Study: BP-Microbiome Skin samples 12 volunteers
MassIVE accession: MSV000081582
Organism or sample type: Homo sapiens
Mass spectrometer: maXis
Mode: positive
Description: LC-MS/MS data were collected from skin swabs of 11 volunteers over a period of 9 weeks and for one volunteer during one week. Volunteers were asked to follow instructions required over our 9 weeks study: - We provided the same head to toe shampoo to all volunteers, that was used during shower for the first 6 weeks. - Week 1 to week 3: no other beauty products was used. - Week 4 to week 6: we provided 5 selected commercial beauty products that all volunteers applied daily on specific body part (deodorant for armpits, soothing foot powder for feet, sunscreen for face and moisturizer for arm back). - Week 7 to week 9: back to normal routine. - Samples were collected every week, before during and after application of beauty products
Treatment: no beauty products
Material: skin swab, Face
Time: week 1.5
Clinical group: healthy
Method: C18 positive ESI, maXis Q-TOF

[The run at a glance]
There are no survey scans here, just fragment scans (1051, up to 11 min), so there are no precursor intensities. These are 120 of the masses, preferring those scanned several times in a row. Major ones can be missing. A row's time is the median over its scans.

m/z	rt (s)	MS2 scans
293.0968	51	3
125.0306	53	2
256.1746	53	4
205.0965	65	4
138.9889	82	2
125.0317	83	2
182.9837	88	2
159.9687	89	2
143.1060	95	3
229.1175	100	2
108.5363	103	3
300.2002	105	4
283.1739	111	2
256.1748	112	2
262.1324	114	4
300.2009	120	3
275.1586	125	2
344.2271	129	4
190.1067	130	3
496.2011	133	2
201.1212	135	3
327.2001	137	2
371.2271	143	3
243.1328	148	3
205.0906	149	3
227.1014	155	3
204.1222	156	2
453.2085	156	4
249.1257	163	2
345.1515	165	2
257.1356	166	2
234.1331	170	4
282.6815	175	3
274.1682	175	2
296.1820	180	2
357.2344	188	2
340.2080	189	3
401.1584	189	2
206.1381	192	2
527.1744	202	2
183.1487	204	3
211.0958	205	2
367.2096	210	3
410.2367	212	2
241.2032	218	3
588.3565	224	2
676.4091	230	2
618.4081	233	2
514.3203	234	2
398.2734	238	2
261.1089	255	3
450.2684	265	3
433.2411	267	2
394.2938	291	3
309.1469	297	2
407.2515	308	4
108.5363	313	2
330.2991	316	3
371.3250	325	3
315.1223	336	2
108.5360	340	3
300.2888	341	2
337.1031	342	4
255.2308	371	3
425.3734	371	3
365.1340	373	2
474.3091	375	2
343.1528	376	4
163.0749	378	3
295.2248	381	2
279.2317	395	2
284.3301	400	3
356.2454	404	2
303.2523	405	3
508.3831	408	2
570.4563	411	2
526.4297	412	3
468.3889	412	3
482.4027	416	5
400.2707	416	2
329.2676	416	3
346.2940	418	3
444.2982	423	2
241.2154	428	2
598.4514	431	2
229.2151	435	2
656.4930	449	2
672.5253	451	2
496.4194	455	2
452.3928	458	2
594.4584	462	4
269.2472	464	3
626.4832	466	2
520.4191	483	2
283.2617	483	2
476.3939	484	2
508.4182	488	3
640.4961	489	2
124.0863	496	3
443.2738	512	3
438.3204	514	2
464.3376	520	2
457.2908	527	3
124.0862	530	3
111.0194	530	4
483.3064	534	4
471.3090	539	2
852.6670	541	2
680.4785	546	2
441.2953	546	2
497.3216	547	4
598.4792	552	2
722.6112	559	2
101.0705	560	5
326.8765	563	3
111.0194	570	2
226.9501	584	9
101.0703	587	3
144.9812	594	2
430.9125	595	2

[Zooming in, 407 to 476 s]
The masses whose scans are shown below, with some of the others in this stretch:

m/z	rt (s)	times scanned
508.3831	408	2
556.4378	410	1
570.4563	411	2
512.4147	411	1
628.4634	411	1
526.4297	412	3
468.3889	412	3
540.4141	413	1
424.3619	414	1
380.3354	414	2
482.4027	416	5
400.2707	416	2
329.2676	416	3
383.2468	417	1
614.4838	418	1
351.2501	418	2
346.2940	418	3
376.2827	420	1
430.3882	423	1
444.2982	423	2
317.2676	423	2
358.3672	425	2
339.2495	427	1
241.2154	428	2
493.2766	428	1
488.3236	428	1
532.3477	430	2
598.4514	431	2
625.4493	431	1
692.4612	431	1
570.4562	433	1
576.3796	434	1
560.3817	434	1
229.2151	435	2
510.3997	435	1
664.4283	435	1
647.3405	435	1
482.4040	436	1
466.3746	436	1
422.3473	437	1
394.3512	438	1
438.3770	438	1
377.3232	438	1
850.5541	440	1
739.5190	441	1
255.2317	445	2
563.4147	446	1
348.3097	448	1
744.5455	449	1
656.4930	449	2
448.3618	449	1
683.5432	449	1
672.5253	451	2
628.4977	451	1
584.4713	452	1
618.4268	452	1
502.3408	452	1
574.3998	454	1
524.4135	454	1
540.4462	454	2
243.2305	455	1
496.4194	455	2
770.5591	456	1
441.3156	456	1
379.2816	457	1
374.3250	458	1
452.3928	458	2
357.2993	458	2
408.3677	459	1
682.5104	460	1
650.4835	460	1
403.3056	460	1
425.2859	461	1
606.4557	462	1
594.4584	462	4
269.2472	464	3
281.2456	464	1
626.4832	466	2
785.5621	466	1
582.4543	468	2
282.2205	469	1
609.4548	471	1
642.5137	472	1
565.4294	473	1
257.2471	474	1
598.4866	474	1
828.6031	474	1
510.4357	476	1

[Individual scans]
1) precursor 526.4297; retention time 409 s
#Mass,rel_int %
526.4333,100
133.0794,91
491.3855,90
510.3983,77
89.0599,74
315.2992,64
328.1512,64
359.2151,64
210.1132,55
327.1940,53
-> Best ion formula, uncertain: C27H60NO8+. A better scan would help confirm this. Much of the strong signal is not assigned to this ion.

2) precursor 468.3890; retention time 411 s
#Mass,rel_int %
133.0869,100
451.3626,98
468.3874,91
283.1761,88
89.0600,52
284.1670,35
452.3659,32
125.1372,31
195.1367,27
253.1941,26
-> Best ion formula, uncertain: C24H54NO7+.

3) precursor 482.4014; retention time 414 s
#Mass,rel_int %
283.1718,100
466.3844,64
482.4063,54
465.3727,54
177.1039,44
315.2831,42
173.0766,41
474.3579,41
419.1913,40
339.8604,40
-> Best ion formula, uncertain: C25H56NO7+. A better scan would help confirm this. Much of the strong signal is not assigned to this ion.

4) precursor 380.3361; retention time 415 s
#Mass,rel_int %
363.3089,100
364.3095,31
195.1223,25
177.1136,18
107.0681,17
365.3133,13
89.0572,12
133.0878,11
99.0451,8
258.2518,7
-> [M+NH4]+ of C20H42O5; probably 3,6,9,12-Tetraoxatetracosan-1-ol, CCCCCCCCCCCCOCCOCCOCCOCCO or a near isomer.
Fragment ions: 99.0451: C5H7O2+; 195.1223: C8H19O5+; 363.3089: C20H43O5+ (NH3 lost)

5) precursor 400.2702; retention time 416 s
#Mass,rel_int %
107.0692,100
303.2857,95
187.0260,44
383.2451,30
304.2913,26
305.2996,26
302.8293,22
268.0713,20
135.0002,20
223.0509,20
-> Best ion formula, uncertain: C21H38NO6+. Much of the strong signal is not assigned to this ion.

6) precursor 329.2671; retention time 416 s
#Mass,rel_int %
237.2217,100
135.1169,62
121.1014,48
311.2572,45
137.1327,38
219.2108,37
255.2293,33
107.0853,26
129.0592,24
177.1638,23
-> Mass differences fit H2O to 311.2572. By mass alone: 137.1327 C10H17+, 121.1014 C9H13+, 107.0853 C8H11+.

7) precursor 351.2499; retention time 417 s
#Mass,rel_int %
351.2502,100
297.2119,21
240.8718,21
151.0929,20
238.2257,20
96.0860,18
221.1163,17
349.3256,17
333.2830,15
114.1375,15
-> Best ion formula, uncertain: C19H36NaO4+. This ion alone may not settle the call. Much of the strong signal is not assigned to this ion.

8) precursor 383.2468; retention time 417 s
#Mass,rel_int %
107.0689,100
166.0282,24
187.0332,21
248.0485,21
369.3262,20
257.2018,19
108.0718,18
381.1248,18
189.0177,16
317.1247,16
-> Best ion formula, uncertain: C18H39O6S+. This ion alone may not settle the call. Much of the strong signal is not assigned to this ion.

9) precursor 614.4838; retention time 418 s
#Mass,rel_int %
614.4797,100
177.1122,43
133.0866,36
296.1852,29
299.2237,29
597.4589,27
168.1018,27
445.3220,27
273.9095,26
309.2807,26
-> Composition C31H68NO10+; not identified further. A better scan would help confirm this.

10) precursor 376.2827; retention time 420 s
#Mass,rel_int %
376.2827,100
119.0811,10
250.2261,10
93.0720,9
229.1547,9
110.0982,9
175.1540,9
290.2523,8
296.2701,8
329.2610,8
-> Best ion formula, uncertain: C23H38NO3+. A better scan would help confirm this.

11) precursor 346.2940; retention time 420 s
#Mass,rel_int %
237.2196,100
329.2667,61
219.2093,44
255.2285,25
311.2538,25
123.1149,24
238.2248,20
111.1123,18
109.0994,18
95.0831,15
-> C19H40NO4+; most likely C19H36O4 as [M+NH4]+. No structure assigned.
Fragment ions: 219.2093: C16H27+; 237.2196: C16H29O+; 329.2667: C19H37O4+ (NH3 lost)
Structure candidates for C19H36O4 [M+NH4]+, most likely first: 0.08 methyl 9-acetyloxyhexadecanoate, CCCCCCCC(CCCCCCCC(=O)OC)OC(C)=O; 0.06 methyl 7-acetyloxyhexadecanoate, CCCCCCCCCC(CCCCCC(=O)OC)OC(C)=O; 0.05 methyl 10-acetyloxyhexadecanoate, CCCCCCC(CCCCCCCCC(=O)OC)OC(C)=O; 0.03 methyl 8-acetyloxyhexadecanoate, CCCCCCCCC(CCCCCCC(=O)OC)OC(C)=O; 0.78 none of these

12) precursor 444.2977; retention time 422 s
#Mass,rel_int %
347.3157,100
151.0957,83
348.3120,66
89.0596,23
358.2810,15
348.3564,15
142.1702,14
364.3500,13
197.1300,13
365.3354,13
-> Composition C20H46NO7S+; not identified further. A better scan would help confirm this.
Fragment ions: 89.0596: C4H9O2+; 151.0957: C6H15O4+; 347.3157: C20H43O4+ (H3NO3S lost); 348.3120: C19H42NO4+ (CH4O3S lost)

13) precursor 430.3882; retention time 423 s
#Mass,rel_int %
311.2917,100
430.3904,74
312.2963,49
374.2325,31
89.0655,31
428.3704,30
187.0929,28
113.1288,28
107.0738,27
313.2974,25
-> Best ion formula, uncertain: C25H52NO4+. Much of the strong signal is not assigned to this ion.

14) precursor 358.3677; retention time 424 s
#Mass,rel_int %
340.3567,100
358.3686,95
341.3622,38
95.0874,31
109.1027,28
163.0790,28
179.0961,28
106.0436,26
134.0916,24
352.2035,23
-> Best ion formula, uncertain: C22H48NO2+. Much of the strong signal is not assigned to this ion.

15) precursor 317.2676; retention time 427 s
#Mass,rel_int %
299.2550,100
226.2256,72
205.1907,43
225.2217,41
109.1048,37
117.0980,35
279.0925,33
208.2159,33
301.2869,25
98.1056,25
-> C18H37O4+; most likely C18H36O4 as [M+H]+. No structure assigned. Much of the strong signal is not assigned to this ion.

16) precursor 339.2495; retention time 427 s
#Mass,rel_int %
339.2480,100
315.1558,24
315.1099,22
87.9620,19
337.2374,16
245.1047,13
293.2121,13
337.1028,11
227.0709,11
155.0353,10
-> Elutes with scan 15, and the two masses fit one molecule, C18H36O4, as [M+H]+ there and [M+Na]+ here. So this ion is probably C18H36NaO4+.

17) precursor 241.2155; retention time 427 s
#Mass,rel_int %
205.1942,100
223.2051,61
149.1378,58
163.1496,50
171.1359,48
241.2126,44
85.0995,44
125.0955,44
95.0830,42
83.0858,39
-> Composition C15H29O2+; not identified further. Much of the strong signal is not assigned to this ion.

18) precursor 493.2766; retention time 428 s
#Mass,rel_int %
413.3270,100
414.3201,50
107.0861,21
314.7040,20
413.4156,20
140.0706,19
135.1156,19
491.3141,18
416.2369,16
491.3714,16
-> Best ion formula, uncertain: C22H46NaO8S+. A better scan would help confirm this.

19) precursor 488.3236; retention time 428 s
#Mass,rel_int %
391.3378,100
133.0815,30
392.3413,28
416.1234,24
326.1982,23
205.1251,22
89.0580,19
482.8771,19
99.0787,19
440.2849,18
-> Composition C22H50NO8S+; not identified further. A better scan would help confirm this.

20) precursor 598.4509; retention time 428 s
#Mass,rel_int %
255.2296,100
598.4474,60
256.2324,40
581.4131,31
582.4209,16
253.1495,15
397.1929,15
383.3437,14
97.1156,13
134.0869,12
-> [M+NH4]+ of C30H60O10; a weak lead is CCCCCCCCCCCCCC(=O)OCCOCCOCCOCCOCCOCCOCCOCCO or something close to it. A better scan would help confirm this.
Fragment ions: 255.2296: C16H31O2+; 582.4209: C29H60NO10+ (CH4 lost)

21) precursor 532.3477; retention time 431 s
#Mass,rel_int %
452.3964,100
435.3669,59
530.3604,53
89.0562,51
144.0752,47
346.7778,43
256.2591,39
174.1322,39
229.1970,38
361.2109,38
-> Best ion formula, uncertain: C24H54NO9S+. A better scan would help confirm this. Much of the strong signal is not assigned to this ion.

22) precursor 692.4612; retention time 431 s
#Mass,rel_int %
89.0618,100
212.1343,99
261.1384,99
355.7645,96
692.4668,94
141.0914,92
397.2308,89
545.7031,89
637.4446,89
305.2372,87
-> Best ion formula, uncertain: C35H66NO12+. The call may need more than this one scan.

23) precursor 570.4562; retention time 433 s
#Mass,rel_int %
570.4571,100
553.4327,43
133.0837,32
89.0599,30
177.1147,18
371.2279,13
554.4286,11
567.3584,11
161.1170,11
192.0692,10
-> Composition C29H64NO9+; not identified further. A better scan would help confirm this.

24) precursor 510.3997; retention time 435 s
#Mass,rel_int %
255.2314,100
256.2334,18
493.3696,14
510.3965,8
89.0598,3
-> [M+NH4]+ of C26H52O8; a weak lead is CCCCCCCCCCCCCC(=O)OCCOCCOCCOCCOCCOCCO or something close to it.
Fragment ions: 255.2314: C16H31O2+; 493.3696: C26H53O8+ (NH3 lost); 510.3965: C26H56NO8+ precursor

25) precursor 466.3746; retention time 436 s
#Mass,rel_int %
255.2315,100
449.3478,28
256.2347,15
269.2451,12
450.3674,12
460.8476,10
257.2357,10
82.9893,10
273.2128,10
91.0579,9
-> [M+NH4]+ of C24H48O7; a weak lead is CCCCCCCCCCCCCC(=O)OCCOCCOCCOCCOCCO or something close to it. Class: Fatty Acyls. A better scan would help confirm this.
Fragment ions: 255.2315: C16H31O2+; 449.3478: C24H49O7+ (NH3 lost)

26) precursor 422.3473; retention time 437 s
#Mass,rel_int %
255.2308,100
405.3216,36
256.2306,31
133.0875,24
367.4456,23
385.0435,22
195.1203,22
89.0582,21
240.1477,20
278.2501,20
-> Composition C22H48NO6+; not identified further. A better scan would help confirm this. Much of the strong signal is not assigned to this ion.

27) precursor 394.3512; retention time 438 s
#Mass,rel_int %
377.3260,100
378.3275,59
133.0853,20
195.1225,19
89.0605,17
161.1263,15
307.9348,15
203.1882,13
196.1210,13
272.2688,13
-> C21H48NO5+; most likely C21H44O5 as [M+NH4]+. No structure assigned. Class: Organooxygen compounds. A better scan would help confirm this.
Fragment ions: 195.1225: C8H19O5+; 377.3260: C21H45O5+ (NH3 lost)
Structure candidates for C21H44O5 [M+NH4]+, most likely first: 0.21 2-[2-[2-(2-tridecoxyethoxy)ethoxy]ethoxy]ethanol, CCCCCCCCCCCCCOCCOCCOCCOCCO; 0.09 2-[2-[2-[2-(11-methyldodecoxy)ethoxy]ethoxy]ethoxy]ethanol, CC(C)CCCCCCCCCCOCCOCCOCCOCCO; 0.03 CCCCCCCCCC(C)CCOCCOCCOCCOCCO (in silico); 0.67 none of these

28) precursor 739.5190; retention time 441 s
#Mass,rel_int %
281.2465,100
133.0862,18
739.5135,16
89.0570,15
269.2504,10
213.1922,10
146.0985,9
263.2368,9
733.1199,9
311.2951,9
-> Not annotated.

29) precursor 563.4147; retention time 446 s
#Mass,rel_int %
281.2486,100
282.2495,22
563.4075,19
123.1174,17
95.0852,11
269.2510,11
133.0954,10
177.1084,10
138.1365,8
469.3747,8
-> By mass alone: 123.1174 C9H15+.

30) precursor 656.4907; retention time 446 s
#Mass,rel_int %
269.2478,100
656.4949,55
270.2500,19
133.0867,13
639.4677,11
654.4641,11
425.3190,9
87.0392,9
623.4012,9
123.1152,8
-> Not annotated.

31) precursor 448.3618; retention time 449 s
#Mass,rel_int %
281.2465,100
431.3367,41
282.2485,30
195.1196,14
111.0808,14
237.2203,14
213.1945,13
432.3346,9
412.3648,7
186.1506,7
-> Best ion formula, uncertain: C24H50NO6+. This ion alone may not settle the call. Much of the strong signal is not assigned to this ion.

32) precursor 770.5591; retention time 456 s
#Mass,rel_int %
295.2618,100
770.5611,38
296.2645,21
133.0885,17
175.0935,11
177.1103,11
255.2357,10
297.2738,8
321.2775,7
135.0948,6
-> No confident match or formula.

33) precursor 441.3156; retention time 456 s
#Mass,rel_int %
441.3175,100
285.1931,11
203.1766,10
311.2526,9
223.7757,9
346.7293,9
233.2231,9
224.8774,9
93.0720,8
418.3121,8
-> No confident match or formula.

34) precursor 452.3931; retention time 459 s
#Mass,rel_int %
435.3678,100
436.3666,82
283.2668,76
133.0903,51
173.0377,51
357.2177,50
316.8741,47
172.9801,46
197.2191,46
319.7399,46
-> Best ion formula, uncertain: C24H54NO6+. A better scan would help confirm this. Much of the strong signal is not assigned to this ion.

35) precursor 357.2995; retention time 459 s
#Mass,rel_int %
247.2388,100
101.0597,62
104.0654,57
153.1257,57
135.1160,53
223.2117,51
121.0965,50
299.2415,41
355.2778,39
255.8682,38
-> Composition C21H41O4+; not identified further. A better scan would help confirm this. Much of the strong signal is not assigned to this ion.

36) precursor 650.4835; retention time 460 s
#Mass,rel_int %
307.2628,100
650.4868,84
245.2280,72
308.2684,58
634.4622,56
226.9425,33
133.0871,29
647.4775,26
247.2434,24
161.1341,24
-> No annotation.

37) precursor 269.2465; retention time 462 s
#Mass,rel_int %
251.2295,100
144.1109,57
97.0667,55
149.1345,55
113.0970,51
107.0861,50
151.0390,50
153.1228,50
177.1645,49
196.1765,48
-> Best ion formula, uncertain: C17H33O2+. Much of the strong signal is not assigned to this ion.

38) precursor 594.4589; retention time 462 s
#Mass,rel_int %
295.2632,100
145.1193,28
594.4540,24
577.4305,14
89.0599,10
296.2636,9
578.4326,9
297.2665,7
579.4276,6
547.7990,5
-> Mass differences fit NH3 to 577.4305. By mass alone: 89.0599 C4H9O2+.

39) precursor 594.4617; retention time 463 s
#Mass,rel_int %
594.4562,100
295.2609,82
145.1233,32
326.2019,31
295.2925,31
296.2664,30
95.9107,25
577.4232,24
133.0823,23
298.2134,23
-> By mass alone: 145.1233 C8H17O2+.

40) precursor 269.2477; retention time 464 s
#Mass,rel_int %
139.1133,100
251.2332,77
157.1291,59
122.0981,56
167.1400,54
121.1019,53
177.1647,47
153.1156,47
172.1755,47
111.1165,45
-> Best ion formula, uncertain: C17H33O2+. Much of the strong signal is not assigned to this ion.

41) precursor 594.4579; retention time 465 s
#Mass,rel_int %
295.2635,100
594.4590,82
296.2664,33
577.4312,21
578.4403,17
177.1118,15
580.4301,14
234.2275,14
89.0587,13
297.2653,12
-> Mass differences fit NH3 to 577.4312. By mass alone: 89.0587 C4H9O2+.

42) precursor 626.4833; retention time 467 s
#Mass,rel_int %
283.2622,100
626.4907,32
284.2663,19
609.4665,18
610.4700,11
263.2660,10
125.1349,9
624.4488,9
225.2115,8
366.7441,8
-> [M+NH4]+ of C32H64O10; a weak lead is CCCCCCCCCCCCCCCC(=O)OCCOCCOCCOCCOCCOCCOCCOCCO or something close to it. A better scan would help confirm this.
Fragment ions: 283.2622: C18H35O2+

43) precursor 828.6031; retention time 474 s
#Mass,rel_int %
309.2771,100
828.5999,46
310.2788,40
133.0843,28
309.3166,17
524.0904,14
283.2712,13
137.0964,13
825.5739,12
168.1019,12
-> Not annotated.

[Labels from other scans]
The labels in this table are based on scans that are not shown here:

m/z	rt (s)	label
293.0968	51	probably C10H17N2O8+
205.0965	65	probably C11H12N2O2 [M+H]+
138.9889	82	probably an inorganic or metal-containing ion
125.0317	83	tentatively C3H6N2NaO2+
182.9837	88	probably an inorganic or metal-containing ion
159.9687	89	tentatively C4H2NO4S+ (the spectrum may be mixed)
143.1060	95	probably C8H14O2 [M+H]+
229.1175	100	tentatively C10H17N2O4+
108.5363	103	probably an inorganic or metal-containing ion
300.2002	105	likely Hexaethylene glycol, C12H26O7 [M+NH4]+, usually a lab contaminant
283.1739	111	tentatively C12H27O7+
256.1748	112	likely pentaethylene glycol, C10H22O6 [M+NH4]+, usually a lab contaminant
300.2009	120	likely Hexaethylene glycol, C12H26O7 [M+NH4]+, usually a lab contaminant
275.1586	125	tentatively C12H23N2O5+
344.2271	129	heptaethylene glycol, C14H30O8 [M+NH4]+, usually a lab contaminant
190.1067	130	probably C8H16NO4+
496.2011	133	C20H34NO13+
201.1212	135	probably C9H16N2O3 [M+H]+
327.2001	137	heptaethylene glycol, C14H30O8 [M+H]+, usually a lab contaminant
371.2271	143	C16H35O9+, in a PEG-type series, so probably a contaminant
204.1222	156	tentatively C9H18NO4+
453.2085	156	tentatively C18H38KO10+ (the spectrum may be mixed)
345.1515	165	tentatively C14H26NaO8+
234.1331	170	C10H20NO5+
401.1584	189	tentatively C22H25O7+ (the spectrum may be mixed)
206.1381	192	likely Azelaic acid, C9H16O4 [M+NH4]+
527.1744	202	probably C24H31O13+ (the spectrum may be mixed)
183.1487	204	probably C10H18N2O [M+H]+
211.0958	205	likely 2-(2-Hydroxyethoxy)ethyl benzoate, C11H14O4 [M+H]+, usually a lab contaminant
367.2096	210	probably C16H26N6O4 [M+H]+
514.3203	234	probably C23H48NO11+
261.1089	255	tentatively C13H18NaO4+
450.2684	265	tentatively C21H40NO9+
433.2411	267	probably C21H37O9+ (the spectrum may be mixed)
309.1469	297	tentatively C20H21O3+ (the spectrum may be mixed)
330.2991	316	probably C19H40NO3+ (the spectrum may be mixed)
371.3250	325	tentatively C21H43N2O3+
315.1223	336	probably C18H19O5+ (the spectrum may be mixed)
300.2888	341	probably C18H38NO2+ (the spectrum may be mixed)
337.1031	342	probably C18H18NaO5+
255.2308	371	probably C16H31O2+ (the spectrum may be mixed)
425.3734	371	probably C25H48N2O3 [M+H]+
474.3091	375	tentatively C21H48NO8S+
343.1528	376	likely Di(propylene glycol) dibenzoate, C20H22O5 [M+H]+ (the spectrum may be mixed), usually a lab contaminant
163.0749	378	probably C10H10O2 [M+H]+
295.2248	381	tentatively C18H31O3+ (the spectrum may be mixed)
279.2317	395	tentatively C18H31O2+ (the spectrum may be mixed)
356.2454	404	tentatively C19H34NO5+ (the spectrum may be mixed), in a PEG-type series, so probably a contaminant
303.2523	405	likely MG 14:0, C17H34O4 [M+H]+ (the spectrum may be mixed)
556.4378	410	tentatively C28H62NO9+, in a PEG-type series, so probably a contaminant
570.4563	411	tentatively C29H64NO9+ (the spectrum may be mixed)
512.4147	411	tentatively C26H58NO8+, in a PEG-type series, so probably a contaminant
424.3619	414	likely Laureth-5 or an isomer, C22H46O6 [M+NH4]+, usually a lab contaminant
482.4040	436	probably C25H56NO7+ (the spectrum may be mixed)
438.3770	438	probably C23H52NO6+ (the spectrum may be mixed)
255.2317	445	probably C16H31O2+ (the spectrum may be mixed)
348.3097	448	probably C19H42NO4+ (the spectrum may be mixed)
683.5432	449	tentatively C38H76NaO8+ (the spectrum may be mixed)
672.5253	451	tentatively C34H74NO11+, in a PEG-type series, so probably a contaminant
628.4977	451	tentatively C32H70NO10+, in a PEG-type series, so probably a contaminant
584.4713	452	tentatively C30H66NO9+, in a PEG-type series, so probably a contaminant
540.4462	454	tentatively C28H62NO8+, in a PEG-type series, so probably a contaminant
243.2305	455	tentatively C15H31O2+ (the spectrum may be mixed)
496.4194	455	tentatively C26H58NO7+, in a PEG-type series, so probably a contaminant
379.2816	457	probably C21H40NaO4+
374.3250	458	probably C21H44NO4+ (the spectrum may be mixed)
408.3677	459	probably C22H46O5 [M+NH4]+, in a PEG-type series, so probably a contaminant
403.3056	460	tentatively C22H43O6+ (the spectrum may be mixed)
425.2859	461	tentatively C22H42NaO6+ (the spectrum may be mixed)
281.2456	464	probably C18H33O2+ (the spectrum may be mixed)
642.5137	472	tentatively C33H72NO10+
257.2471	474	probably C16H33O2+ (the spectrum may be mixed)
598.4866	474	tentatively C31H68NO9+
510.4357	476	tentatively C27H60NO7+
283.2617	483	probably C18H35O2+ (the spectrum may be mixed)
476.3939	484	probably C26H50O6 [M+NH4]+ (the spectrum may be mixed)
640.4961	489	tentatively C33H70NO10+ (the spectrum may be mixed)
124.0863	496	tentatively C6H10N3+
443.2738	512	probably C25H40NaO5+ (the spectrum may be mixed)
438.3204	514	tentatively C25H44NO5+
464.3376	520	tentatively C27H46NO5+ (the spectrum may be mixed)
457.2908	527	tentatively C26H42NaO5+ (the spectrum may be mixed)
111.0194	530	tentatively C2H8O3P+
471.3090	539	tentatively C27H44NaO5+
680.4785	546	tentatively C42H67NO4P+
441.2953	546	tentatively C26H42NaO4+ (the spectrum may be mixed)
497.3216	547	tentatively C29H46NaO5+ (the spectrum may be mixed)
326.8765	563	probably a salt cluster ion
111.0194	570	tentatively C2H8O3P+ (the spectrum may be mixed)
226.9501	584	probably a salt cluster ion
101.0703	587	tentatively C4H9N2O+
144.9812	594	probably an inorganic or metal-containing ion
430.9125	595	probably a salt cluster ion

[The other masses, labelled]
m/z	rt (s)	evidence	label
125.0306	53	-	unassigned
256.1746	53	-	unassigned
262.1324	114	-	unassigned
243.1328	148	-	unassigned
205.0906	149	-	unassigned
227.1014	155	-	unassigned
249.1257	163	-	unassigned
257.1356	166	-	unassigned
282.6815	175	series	probably a PEG-type polymer or detergent, one of a series 44.026 Da apart in neutral mass
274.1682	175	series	probably a PEG-type polymer or detergent, one of a series 44.026 Da apart in neutral mass
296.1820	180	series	probably a PEG-type polymer or detergent, one of a series 44.026 Da apart in neutral mass
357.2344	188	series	probably a PEG-type polymer or detergent, one of a series 44.026 Da apart in neutral mass
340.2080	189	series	probably a PEG-type polymer or detergent, one of a series 44.026 Da apart in neutral mass
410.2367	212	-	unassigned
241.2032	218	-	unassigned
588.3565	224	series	probably a PEG-type polymer or detergent, one of a series 44.026 Da apart in neutral mass
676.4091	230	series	probably a PEG-type polymer or detergent, one of a series 44.026 Da apart in neutral mass
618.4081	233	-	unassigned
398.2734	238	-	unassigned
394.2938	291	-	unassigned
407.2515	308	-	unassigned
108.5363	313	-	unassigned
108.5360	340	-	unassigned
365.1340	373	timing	probably [M+Na]+ of the molecule that gives 343.1528 (likely Di(propylene glycol) dibenzoate), usually a lab contaminant
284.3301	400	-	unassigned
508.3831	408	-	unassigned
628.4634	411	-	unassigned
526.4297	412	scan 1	tentatively C27H60NO8+ (the spectrum may be mixed)
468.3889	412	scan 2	tentatively C24H54NO7+, in a PEG-type series, so probably a contaminant
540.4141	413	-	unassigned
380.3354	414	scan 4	likely 3,6,9,12-Tetraoxatetracosan-1-ol or an isomer, C20H42O5 [M+NH4]+, usually a lab contaminant
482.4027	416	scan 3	tentatively C25H56NO7+ (the spectrum may be mixed)
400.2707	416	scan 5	tentatively C21H38NO6+ (the spectrum may be mixed), in a PEG-type series, so probably a contaminant
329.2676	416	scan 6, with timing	probably [M+H]+ of the molecule that gives 346.2940 (C19H36O4)
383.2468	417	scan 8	tentatively C18H39O6S+ (the spectrum may be mixed)
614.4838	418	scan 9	probably C31H68NO10+
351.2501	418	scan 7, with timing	probably [M+Na]+ of the molecule that gives 346.2940 (C19H36O4)
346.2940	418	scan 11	probably C19H36O4 [M+NH4]+
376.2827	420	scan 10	tentatively C23H38NO3+
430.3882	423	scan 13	tentatively C25H52NO4+ (the spectrum may be mixed)
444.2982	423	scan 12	probably C20H46NO7S+, in a PEG-type series, so probably a contaminant
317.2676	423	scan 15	probably C18H36O4 [M+H]+ (the spectrum may be mixed)
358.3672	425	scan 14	tentatively C22H48NO2+ (the spectrum may be mixed)
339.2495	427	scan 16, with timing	probably [M+Na]+ of the molecule that gives 317.2676 (C18H36O4)
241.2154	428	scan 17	probably C15H29O2+ (the spectrum may be mixed)
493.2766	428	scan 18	tentatively C22H46NaO8S+
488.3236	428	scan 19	probably C22H50NO8S+, in a PEG-type series, so probably a contaminant
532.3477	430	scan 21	tentatively C24H54NO9S+ (the spectrum may be mixed), in a PEG-type series, so probably a contaminant
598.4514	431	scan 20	tentatively CCCCCCCCCCCCCC(=O)OCCOCCOCCOCCOCCOCCOCCOCCO or an isomer, C30H60O10 [M+NH4]+, usually a lab contaminant
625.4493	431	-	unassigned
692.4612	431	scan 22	tentatively C35H66NO12+
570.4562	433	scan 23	probably C29H64NO9+
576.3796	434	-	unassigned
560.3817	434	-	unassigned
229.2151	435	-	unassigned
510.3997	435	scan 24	tentatively CCCCCCCCCCCCCC(=O)OCCOCCOCCOCCOCCOCCO or an isomer, C26H52O8 [M+NH4]+, usually a lab contaminant
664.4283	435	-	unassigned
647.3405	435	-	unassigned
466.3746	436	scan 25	tentatively CCCCCCCCCCCCCC(=O)OCCOCCOCCOCCOCCO or an isomer, C24H48O7 [M+NH4]+, usually a lab contaminant
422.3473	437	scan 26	probably C22H48NO6+ (the spectrum may be mixed), in a PEG-type series, so probably a contaminant
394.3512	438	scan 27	probably C21H44O5 [M+NH4]+
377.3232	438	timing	probably [M+H]+ of the molecule that gives 394.3512 (C21H44O5)
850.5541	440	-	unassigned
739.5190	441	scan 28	unassigned
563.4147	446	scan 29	unassigned
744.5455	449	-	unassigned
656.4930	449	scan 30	unassigned
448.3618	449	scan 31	tentatively C24H50NO6+ (the spectrum may be mixed)
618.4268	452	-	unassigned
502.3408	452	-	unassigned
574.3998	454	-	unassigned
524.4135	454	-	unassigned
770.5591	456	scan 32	unassigned
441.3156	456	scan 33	unassigned
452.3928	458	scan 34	tentatively C24H54NO6+ (the spectrum may be mixed), in a PEG-type series, so probably a contaminant
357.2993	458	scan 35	probably C21H41O4+ (the spectrum may be mixed)
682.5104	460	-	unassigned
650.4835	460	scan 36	unassigned
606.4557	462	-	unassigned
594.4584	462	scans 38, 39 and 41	unassigned
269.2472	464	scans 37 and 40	tentatively C17H33O2+ (the spectrum may be mixed)
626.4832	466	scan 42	tentatively CCCCCCCCCCCCCCCC(=O)OCCOCCOCCOCCOCCOCCOCCOCCO or an isomer, C32H64O10 [M+NH4]+, usually a lab contaminant
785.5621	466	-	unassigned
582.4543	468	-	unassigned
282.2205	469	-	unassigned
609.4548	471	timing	probably [M+H]+ of the molecule that gives 626.4832 (C32H64O10), usually a lab contaminant
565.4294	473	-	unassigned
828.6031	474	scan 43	unassigned
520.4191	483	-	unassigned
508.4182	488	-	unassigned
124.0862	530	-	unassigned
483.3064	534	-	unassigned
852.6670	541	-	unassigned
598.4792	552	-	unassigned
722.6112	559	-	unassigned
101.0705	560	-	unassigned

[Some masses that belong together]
- At 376 s, 2 masses probably come from one molecule, likely Di(propylene glycol) dibenzoate (C20H22O5), usually a lab contaminant: 343.1528 [M+H]+ and 365.1340 [M+Na]+.
- At 418 s, 3 masses probably come from one molecule, C19H36O4: 346.2940 [M+NH4]+, 329.2676 [M+H]+ and 351.2501 [M+Na]+.
- At 423 s, 2 masses probably come from one molecule, C18H36O4: 317.2676 [M+H]+ and 339.2495 [M+Na]+.
- At 438 s, 2 masses probably come from one molecule, C21H44O5: 394.3512 [M+NH4]+ and 377.3232 [M+H]+.
- At 466 s, 2 masses probably come from one molecule, tentatively CCCCCCCCCCCCCCCC(=O)OCCOCCOCCOCCOCCOCCOCCOCCO or an isomer (C32H64O10), usually a lab contaminant: 626.4832 [M+NH4]+ and 609.4548 [M+H]+.